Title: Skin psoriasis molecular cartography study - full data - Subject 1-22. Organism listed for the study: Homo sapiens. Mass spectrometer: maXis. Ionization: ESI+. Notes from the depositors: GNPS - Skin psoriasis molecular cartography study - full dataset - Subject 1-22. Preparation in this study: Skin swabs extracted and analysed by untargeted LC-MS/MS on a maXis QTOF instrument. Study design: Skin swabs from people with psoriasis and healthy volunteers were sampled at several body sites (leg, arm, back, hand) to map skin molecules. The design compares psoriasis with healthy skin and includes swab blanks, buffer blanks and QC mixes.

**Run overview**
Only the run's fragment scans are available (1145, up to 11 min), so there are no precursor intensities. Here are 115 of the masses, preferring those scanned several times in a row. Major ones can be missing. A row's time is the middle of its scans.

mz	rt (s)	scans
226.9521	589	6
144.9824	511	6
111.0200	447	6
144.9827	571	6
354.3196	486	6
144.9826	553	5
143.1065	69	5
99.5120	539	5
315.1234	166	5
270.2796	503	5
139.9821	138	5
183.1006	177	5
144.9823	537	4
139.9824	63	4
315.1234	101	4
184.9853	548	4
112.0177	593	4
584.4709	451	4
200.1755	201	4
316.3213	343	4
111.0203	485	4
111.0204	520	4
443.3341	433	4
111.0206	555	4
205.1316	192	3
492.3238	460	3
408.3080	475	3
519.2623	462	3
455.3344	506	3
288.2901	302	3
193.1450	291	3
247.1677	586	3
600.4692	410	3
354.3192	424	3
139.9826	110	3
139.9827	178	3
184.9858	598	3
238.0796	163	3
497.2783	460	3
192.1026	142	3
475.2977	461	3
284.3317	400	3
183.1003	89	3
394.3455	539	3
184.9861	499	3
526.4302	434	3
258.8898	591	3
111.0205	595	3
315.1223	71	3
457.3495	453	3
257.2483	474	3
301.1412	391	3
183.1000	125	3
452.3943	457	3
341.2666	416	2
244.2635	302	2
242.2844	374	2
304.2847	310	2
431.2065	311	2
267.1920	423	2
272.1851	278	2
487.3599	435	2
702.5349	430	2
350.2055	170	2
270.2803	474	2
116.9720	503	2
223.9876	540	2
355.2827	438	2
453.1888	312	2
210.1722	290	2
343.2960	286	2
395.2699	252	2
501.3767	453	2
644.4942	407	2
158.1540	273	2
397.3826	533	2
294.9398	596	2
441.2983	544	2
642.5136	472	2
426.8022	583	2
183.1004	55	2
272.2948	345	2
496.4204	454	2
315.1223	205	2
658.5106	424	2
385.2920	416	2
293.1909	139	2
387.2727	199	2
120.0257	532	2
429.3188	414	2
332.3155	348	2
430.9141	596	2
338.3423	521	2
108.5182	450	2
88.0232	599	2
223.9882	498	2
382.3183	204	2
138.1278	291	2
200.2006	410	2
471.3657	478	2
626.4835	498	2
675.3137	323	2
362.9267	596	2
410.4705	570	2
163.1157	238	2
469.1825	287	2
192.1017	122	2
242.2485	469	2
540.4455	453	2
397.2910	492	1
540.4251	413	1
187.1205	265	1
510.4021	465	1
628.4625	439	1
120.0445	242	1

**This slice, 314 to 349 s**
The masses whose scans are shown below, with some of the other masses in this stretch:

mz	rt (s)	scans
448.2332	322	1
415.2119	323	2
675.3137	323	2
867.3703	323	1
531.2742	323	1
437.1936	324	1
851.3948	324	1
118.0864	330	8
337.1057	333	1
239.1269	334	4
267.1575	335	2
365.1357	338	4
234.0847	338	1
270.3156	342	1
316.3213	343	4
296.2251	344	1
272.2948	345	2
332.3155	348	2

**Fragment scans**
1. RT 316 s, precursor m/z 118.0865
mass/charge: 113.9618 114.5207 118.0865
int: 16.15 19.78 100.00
Tentative composition C5H12NO2+. A better scan would help confirm this.

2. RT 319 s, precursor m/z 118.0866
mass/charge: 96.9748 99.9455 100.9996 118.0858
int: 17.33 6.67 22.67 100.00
Tentative composition C5H12NO2+. A better scan would help confirm this.

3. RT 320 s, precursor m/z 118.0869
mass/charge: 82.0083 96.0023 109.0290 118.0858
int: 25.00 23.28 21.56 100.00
Tentative composition C5H12NO2+. A better scan would help confirm this.

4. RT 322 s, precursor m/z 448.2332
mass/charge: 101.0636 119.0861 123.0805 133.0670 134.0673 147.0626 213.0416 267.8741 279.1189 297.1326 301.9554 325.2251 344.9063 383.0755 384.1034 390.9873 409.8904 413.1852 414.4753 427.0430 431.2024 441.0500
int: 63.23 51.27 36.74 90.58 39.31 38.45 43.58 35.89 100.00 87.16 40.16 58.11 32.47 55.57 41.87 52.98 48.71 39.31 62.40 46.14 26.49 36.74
Tentative composition C24H34NO7+. This ion alone may not settle the call. Much of the strong signal is not assigned to this ion.

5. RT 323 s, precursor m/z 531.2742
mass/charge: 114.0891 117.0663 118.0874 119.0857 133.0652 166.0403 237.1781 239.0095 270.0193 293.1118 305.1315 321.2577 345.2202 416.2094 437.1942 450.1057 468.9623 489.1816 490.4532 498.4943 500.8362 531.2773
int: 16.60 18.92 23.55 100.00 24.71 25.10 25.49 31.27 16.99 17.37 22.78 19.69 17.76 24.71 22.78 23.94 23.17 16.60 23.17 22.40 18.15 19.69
By mass alone: 119.0857 C9H11+, 118.0874 C5H12NO2+. No confident formula. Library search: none.

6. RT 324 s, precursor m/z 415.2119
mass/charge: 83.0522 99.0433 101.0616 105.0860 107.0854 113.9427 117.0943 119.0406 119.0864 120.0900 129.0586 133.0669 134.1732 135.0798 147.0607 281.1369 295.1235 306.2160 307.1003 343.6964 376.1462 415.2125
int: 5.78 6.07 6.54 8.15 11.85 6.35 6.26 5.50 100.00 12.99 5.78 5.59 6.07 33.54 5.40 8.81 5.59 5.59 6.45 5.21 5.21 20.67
C24H31O6+; most likely C24H30O6 as [M+H]+. No structure assigned. Confidence 0.80.
Peak formulas, by exact mass: m/z 415.2125 C24H31O6+ (precursor) | m/z 281.1369 C15H21O5+ | m/z 135.0798 C9H11O+ | m/z 119.0864 C9H11+ | m/z 107.0854 C8H11+ | m/z 99.0433 C5H7O2+

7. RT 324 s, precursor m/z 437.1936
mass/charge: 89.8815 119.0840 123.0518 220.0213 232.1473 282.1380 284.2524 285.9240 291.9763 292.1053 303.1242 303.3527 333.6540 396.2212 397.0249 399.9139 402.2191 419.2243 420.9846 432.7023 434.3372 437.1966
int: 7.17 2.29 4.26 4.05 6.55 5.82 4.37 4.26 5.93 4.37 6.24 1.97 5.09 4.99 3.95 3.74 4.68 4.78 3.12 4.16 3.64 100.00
Elutes with scan 6, and together they fit one molecule, C24H30O6, as [M+H]+ there and [M+Na]+ here. So this ion is probably C24H30NaO6+.

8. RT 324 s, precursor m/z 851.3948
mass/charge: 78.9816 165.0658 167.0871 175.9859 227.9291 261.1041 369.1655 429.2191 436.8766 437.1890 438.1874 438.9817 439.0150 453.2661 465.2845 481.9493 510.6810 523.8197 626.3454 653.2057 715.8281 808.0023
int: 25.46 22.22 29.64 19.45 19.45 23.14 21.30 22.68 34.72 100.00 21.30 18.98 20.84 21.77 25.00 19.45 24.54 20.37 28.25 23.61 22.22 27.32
Elutes with scan 6, and the two masses fit one molecule, C24H30O6, as [M+H]+ there and [2M+Na]+ here. The ion is then C48H60NaO12+.

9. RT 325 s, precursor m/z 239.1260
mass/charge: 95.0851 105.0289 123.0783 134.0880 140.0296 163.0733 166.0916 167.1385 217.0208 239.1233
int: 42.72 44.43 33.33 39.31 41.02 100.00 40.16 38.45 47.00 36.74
Tentative composition C13H19O4+. A better scan would help confirm this. Much of the strong signal is not assigned to this ion.

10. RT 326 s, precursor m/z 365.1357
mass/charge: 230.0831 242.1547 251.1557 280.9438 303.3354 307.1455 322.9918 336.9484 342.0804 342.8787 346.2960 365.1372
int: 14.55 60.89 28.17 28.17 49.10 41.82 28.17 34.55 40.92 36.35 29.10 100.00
Tentative composition C20H22NaO5+. This ion alone may not settle the call. Much of the strong signal is not assigned to this ion.

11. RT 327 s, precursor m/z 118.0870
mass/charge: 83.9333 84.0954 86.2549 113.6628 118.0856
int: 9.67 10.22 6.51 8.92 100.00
Tentative composition C5H12NO2+. A better scan would help confirm this.

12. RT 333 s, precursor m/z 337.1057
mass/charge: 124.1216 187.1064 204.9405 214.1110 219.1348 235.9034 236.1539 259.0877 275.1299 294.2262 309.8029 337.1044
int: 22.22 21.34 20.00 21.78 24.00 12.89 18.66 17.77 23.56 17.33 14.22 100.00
Tentative composition C18H18NaO5+. This ion alone may not settle the call.

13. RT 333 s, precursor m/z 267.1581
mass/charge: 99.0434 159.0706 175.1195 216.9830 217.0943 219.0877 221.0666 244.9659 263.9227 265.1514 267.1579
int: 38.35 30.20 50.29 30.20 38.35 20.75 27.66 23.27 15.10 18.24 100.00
Tentative composition C15H23O4+. A better scan would help confirm this. Much of the strong signal is not assigned to this ion.

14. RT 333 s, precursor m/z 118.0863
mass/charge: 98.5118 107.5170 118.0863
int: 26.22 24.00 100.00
Tentative composition C5H12NO2+. A better scan would help confirm this.

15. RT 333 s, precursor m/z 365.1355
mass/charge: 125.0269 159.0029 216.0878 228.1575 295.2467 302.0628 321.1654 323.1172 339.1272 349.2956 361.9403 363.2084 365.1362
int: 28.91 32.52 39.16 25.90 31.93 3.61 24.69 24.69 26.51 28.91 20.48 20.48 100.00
Tentative composition C20H22NaO5+. This ion alone may not settle the call. Much of the strong signal is not assigned to this ion.

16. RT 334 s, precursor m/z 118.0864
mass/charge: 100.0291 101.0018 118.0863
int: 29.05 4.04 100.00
Tentative composition C5H12NO2+. A better scan would help confirm this.

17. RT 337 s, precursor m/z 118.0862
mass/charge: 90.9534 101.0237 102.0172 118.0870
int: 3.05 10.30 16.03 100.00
The ion is C5H12NO2+.

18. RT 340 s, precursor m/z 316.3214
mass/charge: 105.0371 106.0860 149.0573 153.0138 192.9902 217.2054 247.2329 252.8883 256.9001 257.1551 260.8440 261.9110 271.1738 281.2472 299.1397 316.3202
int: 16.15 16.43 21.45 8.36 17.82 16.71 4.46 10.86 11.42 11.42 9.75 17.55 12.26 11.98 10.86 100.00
Tentative composition C19H42NO2+. A better scan would help confirm this.

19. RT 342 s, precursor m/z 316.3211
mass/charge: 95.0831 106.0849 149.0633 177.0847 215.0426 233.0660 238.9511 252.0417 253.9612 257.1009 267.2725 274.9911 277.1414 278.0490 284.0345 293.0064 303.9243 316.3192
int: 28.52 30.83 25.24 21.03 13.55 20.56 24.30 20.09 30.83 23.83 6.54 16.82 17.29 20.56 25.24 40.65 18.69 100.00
Tentative composition C19H42NO2+. A better scan would help confirm this. Much of the strong signal is not assigned to this ion.

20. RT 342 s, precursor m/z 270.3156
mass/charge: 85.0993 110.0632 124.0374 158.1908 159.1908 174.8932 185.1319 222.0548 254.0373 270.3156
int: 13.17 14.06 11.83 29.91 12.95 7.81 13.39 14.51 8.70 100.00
The ion is C18H40N+.

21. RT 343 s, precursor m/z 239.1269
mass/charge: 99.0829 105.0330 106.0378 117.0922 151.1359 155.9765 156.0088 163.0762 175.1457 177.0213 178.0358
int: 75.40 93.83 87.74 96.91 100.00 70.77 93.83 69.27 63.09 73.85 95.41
Tentative composition C13H19O4+. This spectrum alone may not be enough to confirm it. Much of the strong signal is not assigned to this ion.

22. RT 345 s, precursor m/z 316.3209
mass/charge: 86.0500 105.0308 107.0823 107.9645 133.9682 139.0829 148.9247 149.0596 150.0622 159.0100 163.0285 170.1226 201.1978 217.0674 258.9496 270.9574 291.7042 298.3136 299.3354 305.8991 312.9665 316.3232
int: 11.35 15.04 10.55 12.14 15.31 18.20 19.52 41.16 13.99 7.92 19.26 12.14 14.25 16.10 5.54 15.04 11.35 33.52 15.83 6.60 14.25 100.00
Tentative composition C19H42NO2+. Much of the strong signal is not assigned to this ion.

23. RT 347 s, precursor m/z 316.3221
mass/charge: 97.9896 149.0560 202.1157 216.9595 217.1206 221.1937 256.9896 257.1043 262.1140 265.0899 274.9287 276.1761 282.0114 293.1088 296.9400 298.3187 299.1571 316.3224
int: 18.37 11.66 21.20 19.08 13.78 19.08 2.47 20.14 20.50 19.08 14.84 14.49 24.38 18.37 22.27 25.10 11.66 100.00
Tentative composition C19H42NO2+. A better scan would help confirm this. Much of the strong signal is not assigned to this ion.

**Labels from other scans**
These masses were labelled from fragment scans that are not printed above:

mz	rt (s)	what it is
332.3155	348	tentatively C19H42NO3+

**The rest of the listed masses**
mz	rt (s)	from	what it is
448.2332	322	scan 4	tentatively C24H34NO7+ (the spectrum may be mixed)
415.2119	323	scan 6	probably C24H30O6 [M+H]+
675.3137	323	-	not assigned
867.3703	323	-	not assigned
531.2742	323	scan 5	not assigned
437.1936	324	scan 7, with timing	probably [M+Na]+ of the molecule that gives 415.2119 (C24H30O6)
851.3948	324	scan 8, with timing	probably [2M+Na]+ of the molecule that gives 415.2119 (C24H30O6)
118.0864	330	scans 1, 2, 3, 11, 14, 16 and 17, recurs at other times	tentatively C5H12NO2+ (perhaps background, or a peak's tail)
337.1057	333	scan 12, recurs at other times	tentatively C18H18NaO5+ (perhaps background, or a peak's tail)
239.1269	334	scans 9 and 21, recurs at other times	tentatively C13H19O4+ (the spectrum may be mixed) (perhaps background, or a peak's tail)
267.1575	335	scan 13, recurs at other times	tentatively C15H23O4+ (the spectrum may be mixed) (perhaps background, or a peak's tail)
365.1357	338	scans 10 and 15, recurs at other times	tentatively C20H22NaO5+ (the spectrum may be mixed) (perhaps background, or a peak's tail)
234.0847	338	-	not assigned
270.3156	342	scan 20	probably C18H40N+
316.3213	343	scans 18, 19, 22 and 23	tentatively C19H42NO2+
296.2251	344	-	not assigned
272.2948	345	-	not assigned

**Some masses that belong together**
- At 323 s, 3 masses probably come from one molecule, C24H30O6: 415.2119 [M+H]+, 437.1936 [M+Na]+ and 851.3948 [2M+Na]+.